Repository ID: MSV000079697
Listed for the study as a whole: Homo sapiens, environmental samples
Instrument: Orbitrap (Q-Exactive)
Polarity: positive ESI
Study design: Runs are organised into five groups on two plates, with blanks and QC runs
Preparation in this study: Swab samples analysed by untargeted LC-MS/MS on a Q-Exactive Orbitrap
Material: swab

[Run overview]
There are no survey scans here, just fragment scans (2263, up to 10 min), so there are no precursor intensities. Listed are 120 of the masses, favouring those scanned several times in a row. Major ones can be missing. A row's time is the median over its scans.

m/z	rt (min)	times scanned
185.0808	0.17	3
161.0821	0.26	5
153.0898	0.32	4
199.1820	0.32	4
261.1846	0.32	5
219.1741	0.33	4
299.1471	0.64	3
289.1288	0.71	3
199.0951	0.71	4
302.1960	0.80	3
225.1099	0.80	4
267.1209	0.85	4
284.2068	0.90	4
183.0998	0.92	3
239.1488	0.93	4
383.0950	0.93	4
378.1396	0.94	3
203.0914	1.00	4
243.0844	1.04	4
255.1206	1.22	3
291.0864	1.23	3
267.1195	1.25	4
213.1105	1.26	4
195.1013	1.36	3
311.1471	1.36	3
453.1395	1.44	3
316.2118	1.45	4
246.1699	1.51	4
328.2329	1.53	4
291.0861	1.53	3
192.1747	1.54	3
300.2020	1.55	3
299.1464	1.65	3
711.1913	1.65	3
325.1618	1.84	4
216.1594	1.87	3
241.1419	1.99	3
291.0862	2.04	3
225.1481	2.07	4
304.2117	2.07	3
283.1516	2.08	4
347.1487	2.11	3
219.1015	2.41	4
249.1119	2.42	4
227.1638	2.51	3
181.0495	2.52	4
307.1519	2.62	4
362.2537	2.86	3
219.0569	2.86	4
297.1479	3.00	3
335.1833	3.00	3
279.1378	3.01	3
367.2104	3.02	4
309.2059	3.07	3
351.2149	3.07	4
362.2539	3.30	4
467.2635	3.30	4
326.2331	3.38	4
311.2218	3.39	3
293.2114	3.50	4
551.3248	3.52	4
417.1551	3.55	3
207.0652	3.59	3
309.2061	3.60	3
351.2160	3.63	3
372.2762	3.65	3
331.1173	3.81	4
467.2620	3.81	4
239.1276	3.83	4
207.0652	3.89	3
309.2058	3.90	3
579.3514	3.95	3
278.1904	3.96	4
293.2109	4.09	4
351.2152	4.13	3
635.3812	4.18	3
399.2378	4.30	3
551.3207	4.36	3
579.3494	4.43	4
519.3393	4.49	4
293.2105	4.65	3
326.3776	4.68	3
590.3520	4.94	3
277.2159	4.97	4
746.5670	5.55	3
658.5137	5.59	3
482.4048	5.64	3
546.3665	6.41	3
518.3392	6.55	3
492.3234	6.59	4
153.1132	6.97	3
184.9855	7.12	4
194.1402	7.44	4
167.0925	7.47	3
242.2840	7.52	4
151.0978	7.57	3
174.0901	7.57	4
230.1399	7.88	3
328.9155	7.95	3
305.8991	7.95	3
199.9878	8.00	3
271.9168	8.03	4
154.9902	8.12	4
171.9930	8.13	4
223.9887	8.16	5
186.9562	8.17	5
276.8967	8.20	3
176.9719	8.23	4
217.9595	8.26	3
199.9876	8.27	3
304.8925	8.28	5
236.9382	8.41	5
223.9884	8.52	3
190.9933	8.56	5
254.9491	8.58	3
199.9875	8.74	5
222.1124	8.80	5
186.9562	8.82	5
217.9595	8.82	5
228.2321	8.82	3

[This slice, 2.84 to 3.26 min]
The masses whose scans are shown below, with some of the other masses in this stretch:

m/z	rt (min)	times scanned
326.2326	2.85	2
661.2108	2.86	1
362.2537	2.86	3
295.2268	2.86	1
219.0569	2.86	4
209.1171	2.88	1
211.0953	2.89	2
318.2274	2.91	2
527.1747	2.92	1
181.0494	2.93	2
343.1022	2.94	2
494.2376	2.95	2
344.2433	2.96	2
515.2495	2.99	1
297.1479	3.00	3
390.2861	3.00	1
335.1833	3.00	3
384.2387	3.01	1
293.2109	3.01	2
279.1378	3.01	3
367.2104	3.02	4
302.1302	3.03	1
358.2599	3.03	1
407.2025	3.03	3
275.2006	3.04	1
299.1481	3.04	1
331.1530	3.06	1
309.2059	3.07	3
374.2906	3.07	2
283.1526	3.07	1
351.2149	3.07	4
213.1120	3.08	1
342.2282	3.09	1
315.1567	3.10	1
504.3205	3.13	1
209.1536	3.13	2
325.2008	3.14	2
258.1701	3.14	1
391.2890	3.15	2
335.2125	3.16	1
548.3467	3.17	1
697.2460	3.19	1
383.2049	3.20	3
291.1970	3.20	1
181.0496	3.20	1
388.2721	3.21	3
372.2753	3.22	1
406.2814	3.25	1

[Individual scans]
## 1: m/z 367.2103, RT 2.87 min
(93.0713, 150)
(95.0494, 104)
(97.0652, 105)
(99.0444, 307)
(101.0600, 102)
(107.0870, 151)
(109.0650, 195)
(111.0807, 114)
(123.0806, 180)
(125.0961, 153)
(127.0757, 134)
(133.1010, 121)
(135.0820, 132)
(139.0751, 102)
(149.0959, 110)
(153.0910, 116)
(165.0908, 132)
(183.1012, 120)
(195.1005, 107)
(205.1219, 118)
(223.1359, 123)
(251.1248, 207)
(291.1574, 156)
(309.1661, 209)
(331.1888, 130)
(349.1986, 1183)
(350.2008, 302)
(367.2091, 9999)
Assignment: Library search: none. No formula scored well. Losses from the precursor: 2 H2O to 331.1888. Fragments with one fitting formula: 149.0959 C10H13O+, 133.1010 C10H13+, 127.0757 C7H11O2+, 111.0807 C7H11O+, 109.0650 C7H9O+, 101.0600 C5H9O2+, 99.0444 C5H7O2+, 97.0652 C6H9O+, 95.0494 C6H7O+.

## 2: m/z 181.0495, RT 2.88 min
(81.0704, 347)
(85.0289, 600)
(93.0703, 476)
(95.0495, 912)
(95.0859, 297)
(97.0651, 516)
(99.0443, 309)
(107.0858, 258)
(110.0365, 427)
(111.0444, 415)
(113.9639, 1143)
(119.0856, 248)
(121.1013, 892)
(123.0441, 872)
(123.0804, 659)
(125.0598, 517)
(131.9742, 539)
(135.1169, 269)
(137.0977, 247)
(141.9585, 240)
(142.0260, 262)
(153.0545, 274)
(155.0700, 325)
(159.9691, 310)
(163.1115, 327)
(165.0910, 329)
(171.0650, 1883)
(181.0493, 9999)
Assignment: The ion is C9H9O4+. May be an in-source fragment.

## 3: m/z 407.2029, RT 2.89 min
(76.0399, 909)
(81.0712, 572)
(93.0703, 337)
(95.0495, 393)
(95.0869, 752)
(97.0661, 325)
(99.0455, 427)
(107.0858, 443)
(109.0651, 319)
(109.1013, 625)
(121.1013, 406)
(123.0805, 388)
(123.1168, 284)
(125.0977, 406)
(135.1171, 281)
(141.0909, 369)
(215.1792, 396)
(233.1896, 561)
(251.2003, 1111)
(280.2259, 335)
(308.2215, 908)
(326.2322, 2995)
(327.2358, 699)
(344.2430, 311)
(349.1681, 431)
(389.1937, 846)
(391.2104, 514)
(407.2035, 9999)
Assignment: Ion formula probably C20H32NaO7+. This scan alone may not settle the call.

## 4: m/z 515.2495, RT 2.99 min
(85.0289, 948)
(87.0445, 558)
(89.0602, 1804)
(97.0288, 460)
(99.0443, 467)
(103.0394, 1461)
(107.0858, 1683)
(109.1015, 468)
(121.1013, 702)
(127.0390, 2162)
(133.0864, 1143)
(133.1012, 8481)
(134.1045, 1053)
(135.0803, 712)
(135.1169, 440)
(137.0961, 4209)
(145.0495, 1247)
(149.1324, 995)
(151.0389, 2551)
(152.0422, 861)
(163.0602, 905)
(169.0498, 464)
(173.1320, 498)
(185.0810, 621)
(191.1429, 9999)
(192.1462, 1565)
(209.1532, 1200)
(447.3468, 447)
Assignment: Likely formula C25H38O11 ([M+H]+, ion C25H39O11+). Class: Saccharolipids.
Peak assignments:
  209.1532: C13H21O2+
  191.1429: C13H19O+
  185.0810: C9H13O4+
  173.1320: C13H17+
  169.0498: C8H9O4+
  163.0602: C6H11O5+
  151.0389: C8H7O3+
  149.1324: C11H17+
  145.0495: C6H9O4+
  137.0961: C9H13O+
  135.1169: C10H15+
  135.0803: C9H11O+
  133.1012: C10H13+
  133.0864: C6H13O3+
  127.0390: C6H7O3+
  121.1013: C9H13+
  109.1015: C8H13+
  107.0858: C8H11+
  103.0394: C4H7O3+
  99.0443: C5H7O2+
  97.0288: C5H5O2+
  89.0602: C4H9O2+
  87.0445: C4H7O2+
  85.0289: C4H5O2+
Candidates for C25H38O11 [M+H]+, with the chance of each:
  CC1=CC(=O)CC(C)(C)C1C=CC(C)OC1OC(CO)C(O)C(OC(=O)CC(C)(O)CC(=O)O)C1O (in silico): 8%
  CC1=CC(=O)CC(C)(C)C1C=CC(C)OC1OC(COC(=O)CC(C)(O)CC(=O)O)C(O)C(O)C1O (in silico): 7%
  something else: 85%

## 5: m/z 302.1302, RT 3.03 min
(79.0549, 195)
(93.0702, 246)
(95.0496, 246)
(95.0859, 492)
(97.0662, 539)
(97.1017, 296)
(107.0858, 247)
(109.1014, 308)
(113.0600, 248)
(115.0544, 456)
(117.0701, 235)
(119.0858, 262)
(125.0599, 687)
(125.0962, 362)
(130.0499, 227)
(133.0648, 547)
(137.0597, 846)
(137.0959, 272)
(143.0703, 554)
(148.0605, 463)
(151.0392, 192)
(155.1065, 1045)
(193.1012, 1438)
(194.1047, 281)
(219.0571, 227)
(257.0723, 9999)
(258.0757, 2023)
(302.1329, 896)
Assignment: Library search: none. Formula candidates: C17H21NO2P+, score 0.42. Losses from the precursor: C2H7N to 257.0723.

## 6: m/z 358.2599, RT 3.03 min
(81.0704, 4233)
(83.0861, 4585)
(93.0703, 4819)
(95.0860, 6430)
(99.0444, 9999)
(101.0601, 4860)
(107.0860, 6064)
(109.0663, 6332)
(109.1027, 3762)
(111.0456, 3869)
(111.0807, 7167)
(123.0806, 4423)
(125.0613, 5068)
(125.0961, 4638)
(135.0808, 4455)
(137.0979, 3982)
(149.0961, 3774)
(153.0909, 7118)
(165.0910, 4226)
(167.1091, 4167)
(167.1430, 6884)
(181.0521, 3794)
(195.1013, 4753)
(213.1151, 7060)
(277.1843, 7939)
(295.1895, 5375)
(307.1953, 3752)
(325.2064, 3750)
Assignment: Ion formula probably C19H36NO5+.
Peak assignments:
  295.1895: C17H27O4+
  195.1013: C11H15O3+
  167.1430: C11H19O+
  165.0910: C10H13O2+
  153.0909: C9H13O2+
  149.0961: C10H13O+
  135.0808: C9H11O+
  111.0807: C7H11O+
  107.0860: C8H11+
  101.0601: C5H9O2+
  99.0444: C5H7O2+
  95.0860: C7H11+
  93.0703: C7H9+
  83.0861: C6H11+
  81.0704: C6H9+

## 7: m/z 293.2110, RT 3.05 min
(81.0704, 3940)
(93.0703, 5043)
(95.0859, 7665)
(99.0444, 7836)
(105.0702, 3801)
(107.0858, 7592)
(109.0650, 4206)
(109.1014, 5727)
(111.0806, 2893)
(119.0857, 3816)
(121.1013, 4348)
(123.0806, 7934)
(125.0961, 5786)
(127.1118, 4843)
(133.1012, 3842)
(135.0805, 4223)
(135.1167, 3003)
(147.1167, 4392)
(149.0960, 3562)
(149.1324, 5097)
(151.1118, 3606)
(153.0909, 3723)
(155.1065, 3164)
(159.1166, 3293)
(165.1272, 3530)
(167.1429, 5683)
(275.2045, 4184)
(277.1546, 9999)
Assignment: The ion is C18H29O3+.
Peak assignments:
  167.1429: C11H19O+
  165.1272: C11H17O+
  159.1166: C12H15+
  155.1065: C9H15O2+
  153.0909: C9H13O2+
  151.1118: C10H15O+
  149.1324: C11H17+
  149.0960: C10H13O+
  147.1167: C11H15+
  135.1167: C10H15+
  135.0805: C9H11O+
  133.1012: C10H13+
  127.1118: C8H15O+
  121.1013: C9H13+
  119.0857: C9H11+
  111.0806: C7H11O+
  109.1014: C8H13+
  109.0650: C7H9O+
  107.0858: C8H11+
  105.0702: C8H9+
  99.0444: C5H7O2+
  95.0859: C7H11+
  93.0703: C7H9+
  81.0704: C6H9+

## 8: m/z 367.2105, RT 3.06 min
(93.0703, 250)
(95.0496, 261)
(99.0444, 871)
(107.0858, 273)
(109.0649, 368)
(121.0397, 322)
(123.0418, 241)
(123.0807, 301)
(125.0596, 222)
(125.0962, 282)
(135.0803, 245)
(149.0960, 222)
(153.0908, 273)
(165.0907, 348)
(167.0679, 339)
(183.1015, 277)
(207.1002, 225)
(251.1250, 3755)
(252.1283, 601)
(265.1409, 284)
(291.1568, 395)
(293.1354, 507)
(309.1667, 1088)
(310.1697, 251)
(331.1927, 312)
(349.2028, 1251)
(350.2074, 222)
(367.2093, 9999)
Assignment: Likely magnesium adduct ion: MgC16H36O5Cl+.

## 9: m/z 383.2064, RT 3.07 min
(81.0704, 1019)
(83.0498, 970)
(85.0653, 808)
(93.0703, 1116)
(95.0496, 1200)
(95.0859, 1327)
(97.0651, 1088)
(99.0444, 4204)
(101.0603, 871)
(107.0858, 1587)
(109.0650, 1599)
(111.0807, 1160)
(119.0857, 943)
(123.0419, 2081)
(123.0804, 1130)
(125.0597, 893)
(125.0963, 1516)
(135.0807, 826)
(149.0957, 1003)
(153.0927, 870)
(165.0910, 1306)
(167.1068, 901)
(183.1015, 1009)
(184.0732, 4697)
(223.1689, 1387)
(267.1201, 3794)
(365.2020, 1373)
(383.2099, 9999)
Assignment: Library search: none. No formula scored well. Fragments with one fitting formula: 135.0807 C9H11O+, 125.0597 C7H9O2+, 119.0857 C9H11+, 111.0807 C7H11O+, 109.0650 C7H9O+, 107.0858 C8H11+, 101.0603 C5H9O2+, 99.0444 C5H7O2+, 97.0651 C6H9O+, 95.0859 C7H11+, 95.0496 C6H7O+, 93.0703 C7H9+, 85.0653 C5H9O+, 83.0498 C5H7O+, 81.0704 C6H9+.

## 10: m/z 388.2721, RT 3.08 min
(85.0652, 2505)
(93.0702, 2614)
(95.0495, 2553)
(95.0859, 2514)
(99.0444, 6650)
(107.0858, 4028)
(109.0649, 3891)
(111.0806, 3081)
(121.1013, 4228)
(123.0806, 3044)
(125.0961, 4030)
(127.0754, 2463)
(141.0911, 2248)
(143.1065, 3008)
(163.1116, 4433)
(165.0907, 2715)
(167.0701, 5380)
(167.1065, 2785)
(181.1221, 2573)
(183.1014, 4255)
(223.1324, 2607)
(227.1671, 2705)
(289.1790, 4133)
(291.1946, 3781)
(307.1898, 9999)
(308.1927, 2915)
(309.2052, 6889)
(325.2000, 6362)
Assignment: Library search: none. No formula scored well. Fragments with one fitting formula: 163.1116 C11H15O+, 143.1065 C8H15O2+, 141.0911 C8H13O2+, 127.0754 C7H11O2+, 121.1013 C9H13+, 111.0806 C7H11O+, 109.0649 C7H9O+, 107.0858 C8H11+, 99.0444 C5H7O2+, 95.0859 C7H11+, 95.0495 C6H7O+, 93.0702 C7H9+, 85.0652 C5H9O+.

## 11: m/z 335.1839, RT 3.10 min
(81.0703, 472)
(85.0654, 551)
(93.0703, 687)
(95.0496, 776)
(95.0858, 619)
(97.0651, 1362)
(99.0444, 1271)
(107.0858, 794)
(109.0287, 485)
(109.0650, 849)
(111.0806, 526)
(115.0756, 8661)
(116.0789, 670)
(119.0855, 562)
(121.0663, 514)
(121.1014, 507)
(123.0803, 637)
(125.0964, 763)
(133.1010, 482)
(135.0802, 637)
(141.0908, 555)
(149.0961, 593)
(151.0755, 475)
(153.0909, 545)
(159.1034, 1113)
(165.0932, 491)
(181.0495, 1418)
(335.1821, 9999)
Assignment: Ion formula probably C17H28NaO5+. This scan alone may not settle the call.
Peak assignments:
  335.1821: C17H28NaO5+ precursor
  181.0495: C9H9O4+
  153.0909: C9H13O2+
  151.0755: C9H11O2+
  149.0961: C10H13O+
  141.0908: C8H13O2+
  135.0802: C9H11O+
  133.1010: C10H13+
  121.1014: C9H13+
  119.0855: C9H11+
  115.0756: C6H11O2+
  111.0806: C7H11O+
  109.0650: C7H9O+
  109.0287: C6H5O2+
  107.0858: C8H11+
  99.0444: C5H7O2+
  97.0651: C6H9O+
  95.0858: C7H11+
  95.0496: C6H7O+
  93.0703: C7H9+
  85.0654: C5H9O+
  81.0703: C6H9+

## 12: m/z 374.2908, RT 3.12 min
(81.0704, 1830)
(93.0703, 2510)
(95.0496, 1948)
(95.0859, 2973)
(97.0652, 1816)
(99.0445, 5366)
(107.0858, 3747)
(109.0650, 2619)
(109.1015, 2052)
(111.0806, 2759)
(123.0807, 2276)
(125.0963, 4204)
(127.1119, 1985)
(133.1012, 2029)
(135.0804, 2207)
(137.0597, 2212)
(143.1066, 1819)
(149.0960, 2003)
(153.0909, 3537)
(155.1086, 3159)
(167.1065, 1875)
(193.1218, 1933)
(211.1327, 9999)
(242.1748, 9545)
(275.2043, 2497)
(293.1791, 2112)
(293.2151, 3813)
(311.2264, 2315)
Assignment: Ion formula probably C20H40NO5+. This scan alone may not settle the call.
Peak assignments:
  242.1748: C13H24NO3+
  193.1218: C12H17O2+
  167.1065: C10H15O2+
  153.0909: C9H13O2+
  149.0960: C10H13O+
  143.1066: C8H15O2+
  137.0597: C8H9O2+
  135.0804: C9H11O+
  133.1012: C10H13+
  127.1119: C8H15O+
  111.0806: C7H11O+
  109.1015: C8H13+
  109.0650: C7H9O+
  107.0858: C8H11+
  99.0445: C5H7O2+
  97.0652: C6H9O+
  95.0859: C7H11+
  95.0496: C6H7O+
  93.0703: C7H9+
  81.0704: C6H9+

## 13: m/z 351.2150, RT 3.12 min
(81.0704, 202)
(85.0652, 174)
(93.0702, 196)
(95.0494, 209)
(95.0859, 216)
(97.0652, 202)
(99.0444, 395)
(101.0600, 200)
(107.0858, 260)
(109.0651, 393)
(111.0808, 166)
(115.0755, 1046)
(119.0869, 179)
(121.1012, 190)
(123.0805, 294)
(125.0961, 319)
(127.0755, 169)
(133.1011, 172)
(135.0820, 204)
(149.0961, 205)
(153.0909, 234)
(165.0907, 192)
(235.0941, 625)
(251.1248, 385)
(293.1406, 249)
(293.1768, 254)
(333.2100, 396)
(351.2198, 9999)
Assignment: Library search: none. No formula scored well. Fragments with one fitting formula: 149.0961 C10H13O+, 133.1011 C10H13+, 127.0755 C7H11O2+, 121.1012 C9H13+, 115.0755 C6H11O2+, 111.0808 C7H11O+, 109.0651 C7H9O+, 107.0858 C8H11+, 101.0600 C5H9O2+, 99.0444 C5H7O2+, 97.0652 C6H9O+, 95.0859 C7H11+, 95.0494 C6H7O+, 93.0702 C7H9+, 85.0652 C5H9O+, 81.0704 C6H9+.

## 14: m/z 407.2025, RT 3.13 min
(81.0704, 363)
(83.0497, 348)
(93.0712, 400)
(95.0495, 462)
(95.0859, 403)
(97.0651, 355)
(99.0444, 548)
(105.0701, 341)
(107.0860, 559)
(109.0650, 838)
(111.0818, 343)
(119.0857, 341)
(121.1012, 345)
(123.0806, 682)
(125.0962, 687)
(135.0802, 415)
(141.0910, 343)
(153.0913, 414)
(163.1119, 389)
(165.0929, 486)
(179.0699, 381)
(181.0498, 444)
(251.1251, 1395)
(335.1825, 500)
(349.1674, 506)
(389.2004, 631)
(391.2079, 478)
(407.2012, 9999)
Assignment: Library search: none. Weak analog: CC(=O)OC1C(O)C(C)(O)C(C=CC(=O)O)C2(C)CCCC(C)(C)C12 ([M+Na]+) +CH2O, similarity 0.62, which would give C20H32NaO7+. No formula scored well. Fragments with one fitting formula: 163.1119 C11H15O+, 153.0913 C9H13O2+, 141.0910 C8H13O2+, 135.0802 C9H11O+, 121.1012 C9H13+, 119.0857 C9H11+, 109.0650 C7H9O+, 107.0860 C8H11+, 105.0701 C8H9+, 99.0444 C5H7O2+, 97.0651 C6H9O+, 95.0859 C7H11+, 95.0495 C6H7O+, 83.0497 C5H7O+, 81.0704 C6H9+.

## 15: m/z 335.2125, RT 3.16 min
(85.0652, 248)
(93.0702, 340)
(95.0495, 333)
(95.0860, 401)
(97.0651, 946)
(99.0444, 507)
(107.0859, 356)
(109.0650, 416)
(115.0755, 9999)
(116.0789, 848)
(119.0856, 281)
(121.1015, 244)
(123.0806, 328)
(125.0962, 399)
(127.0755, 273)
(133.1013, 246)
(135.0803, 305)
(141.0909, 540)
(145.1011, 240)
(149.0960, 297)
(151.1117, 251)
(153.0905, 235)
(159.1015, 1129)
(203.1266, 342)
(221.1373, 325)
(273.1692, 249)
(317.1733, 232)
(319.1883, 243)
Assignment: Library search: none. No formula scored well. Fragments with one fitting formula: 115.0755 C6H11O2+, 99.0444 C5H7O2+, 97.0651 C6H9O+.

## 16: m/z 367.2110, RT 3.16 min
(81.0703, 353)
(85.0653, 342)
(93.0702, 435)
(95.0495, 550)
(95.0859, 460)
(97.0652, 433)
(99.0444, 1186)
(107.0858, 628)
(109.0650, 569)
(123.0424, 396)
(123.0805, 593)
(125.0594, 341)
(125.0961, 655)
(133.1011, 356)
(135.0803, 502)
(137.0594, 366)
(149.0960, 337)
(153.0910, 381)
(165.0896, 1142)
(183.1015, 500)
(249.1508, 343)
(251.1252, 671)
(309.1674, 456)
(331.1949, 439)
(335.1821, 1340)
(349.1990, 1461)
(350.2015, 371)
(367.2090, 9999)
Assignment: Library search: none. No formula scored well. Fragments with one fitting formula: 149.0960 C10H13O+, 135.0803 C9H11O+, 133.1011 C10H13+, 109.0650 C7H9O+, 107.0858 C8H11+, 99.0444 C5H7O2+, 97.0652 C6H9O+, 95.0859 C7H11+, 95.0495 C6H7O+, 93.0702 C7H9+, 85.0653 C5H9O+, 81.0703 C6H9+.

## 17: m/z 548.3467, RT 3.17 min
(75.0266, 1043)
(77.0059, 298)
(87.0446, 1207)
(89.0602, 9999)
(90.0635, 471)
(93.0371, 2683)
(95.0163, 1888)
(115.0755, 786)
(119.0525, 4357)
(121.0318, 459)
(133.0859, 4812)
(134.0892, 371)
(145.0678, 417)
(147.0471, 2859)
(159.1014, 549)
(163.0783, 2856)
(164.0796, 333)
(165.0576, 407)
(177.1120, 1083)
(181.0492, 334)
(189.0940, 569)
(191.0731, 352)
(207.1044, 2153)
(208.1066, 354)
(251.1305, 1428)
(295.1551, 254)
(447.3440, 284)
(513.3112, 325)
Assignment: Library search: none. No formula scored well. Fragments with one fitting formula: 159.1014 C8H15O3+, 133.0859 C6H13O3+, 115.0755 C6H11O2+, 89.0602 C4H9O2+, 87.0446 C4H7O2+. Commonly read as 133.0859 (polyethylene glycol unit), 89.0602 (polyethylene glycol unit), though other structures fit.

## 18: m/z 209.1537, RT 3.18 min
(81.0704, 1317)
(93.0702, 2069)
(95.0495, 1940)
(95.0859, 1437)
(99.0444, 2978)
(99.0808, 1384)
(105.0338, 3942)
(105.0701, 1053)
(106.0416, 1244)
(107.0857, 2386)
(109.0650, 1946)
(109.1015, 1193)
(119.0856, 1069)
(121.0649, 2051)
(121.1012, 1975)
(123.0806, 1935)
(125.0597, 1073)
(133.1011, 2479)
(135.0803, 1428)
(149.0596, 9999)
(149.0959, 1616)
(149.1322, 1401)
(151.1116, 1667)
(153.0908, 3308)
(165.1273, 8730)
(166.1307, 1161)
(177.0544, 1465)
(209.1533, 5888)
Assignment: Likely formula C13H20O2 ([M+H]+, ion C13H21O2+).
Peak assignments:
  209.1533: C13H21O2+ precursor
  165.1273: C11H17O+
  153.0908: C9H13O2+
  151.1116: C10H15O+
  149.1322: C11H17+
  149.0959: C10H13O+
  135.0803: C9H11O+
  133.1011: C10H13+
  125.0597: C7H9O2+
  121.1012: C9H13+
  121.0649: C8H9O+
  119.0856: C9H11+
  109.1015: C8H13+
  109.0650: C7H9O+
  107.0857: C8H11+
  106.0416: C7H6O+•
  105.0701: C8H9+
  105.0338: C7H5O+
  99.0808: C6H11O+
  99.0444: C5H7O2+
  95.0859: C7H11+
  95.0495: C6H7O+
  93.0702: C7H9+
  81.0704: C6H9+

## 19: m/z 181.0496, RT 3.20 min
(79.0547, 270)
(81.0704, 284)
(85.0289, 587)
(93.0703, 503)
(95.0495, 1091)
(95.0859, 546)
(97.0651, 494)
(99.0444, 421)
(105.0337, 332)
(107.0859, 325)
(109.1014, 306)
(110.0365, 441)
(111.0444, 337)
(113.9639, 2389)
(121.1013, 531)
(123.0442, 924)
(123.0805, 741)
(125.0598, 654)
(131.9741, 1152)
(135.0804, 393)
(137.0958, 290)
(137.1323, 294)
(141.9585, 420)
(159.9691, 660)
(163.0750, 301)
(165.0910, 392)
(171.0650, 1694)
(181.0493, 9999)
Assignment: The ion is C9H9O4+.

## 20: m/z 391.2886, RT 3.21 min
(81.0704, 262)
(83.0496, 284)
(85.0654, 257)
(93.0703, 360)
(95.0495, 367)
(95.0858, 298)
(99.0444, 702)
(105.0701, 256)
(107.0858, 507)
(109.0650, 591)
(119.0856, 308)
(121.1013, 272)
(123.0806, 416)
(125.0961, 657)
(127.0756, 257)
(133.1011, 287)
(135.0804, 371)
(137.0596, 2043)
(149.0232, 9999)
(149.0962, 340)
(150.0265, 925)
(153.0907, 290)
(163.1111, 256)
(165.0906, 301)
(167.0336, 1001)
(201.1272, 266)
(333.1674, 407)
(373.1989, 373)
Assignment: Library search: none. Formula candidates: C21H43O4S+, score 0.17. Fragments with one fitting formula: 109.0650 C7H9O+, 107.0858 C8H11+, 99.0444 C5H7O2+.

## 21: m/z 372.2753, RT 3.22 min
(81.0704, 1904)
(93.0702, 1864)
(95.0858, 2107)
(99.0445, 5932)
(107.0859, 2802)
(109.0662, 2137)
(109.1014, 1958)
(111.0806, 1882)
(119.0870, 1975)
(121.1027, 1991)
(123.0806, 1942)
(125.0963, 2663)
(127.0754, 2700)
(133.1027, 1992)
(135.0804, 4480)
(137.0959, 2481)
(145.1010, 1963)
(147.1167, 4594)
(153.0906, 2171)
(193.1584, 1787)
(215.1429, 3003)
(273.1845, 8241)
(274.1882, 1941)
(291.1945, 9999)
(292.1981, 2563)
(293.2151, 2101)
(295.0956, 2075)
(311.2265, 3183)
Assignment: Likely formula C20H34O5 ([M+NH4]+, ion C20H38NO5+). This scan alone may not settle the call.
Peak assignments:
  291.1945: C18H27O3+
  273.1845: C18H25O2+
  193.1584: C13H21O+
  153.0906: C9H13O2+
  147.1167: C11H15+
  145.1010: C11H13+
  137.0959: C9H13O+
  135.0804: C9H11O+
  127.0754: C7H11O2+
  111.0806: C7H11O+
  109.1014: C8H13+
  107.0859: C8H11+
  99.0445: C5H7O2+
  95.0858: C7H11+
  93.0702: C7H9+
  81.0704: C6H9+

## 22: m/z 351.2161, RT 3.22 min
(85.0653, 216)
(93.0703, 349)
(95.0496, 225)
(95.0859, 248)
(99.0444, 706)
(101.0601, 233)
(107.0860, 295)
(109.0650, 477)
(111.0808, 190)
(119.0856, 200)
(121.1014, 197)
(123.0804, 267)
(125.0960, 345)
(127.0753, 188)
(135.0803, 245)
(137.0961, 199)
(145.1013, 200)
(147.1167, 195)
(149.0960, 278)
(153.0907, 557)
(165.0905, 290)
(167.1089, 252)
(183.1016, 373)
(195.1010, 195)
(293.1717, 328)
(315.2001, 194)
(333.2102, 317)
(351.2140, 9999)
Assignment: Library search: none. Formula candidates: C20H31O5+, score 0.66. Assuming C20H31O5+: fragments: 195.1010 C11H15O3+, 183.1016 C10H15O3+, 165.0905 C10H13O2+, 153.0907 C9H13O2+, 149.0960 C10H13O+, 147.1167 C11H15+, 145.1013 C11H13+, 137.0961 C9H13O+, 135.0803 C9H11O+, 127.0753 C7H11O2+, 121.1014 C9H13+, 119.0856 C9H11+, 111.0808 C7H11O+, 109.0650 C7H9O+, 107.0860 C8H11+, 101.0601 C5H9O2+, 99.0444 C5H7O2+, 95.0859 C7H11+, 95.0496 C6H7O+, 93.0703 C7H9+, 85.0653 C5H9O+.

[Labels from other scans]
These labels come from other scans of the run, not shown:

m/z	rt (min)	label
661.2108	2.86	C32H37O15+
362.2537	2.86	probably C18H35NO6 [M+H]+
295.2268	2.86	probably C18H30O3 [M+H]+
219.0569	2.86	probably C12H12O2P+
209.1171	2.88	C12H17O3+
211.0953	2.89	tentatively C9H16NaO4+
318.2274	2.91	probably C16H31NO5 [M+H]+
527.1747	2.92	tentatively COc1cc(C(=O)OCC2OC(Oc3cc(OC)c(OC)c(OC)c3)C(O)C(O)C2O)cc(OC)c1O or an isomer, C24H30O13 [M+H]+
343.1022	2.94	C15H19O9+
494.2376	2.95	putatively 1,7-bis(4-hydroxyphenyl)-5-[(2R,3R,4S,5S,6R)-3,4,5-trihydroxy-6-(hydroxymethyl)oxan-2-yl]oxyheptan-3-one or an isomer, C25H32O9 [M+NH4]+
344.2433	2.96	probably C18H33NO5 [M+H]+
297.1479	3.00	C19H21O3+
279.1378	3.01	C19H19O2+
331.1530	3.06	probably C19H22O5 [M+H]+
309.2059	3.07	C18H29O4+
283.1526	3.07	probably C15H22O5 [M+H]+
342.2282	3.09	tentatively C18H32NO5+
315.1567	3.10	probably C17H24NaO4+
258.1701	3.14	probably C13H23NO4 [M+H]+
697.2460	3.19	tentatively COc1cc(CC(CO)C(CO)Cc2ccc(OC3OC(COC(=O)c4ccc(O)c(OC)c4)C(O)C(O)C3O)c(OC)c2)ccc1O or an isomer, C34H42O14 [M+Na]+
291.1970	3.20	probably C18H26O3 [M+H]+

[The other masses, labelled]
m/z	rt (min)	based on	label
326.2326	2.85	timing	probably [M+H-2H2O]+ of the molecule that gives 362.2537 (C18H35NO6)
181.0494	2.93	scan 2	probably C9H9O4+
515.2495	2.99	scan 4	probably C25H38O11 [M+H]+
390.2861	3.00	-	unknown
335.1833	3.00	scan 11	tentatively C17H28NaO5+
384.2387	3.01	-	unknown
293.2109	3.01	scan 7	C18H29O3+
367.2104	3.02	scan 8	probably a magnesium adduct ion
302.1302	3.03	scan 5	unknown
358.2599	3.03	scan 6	tentatively C19H36NO5+
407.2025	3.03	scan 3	tentatively C20H32NaO7+
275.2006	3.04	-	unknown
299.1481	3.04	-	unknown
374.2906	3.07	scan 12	tentatively C20H40NO5+
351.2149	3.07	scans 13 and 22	unknown
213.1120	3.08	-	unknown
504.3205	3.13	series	likely an ethoxylated polymer, in a series with steps of C2H4O
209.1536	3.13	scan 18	probably C13H20O2 [M+H]+
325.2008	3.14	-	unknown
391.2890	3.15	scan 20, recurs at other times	unknown (perhaps background, or a peak's tail)
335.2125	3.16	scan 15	unknown
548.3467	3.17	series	likely an ethoxylated polymer, in a series with steps of C2H4O
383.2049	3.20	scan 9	unknown
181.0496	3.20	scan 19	probably C9H9O4+
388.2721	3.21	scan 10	unknown
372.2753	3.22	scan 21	probably C20H34O5 [M+NH4]+
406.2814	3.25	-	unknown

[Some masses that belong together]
- At 2.86 min, 2 masses probably come from one molecule, C18H35NO6: 362.2537 [M+H]+ and 326.2326 [M+H-2H2O]+.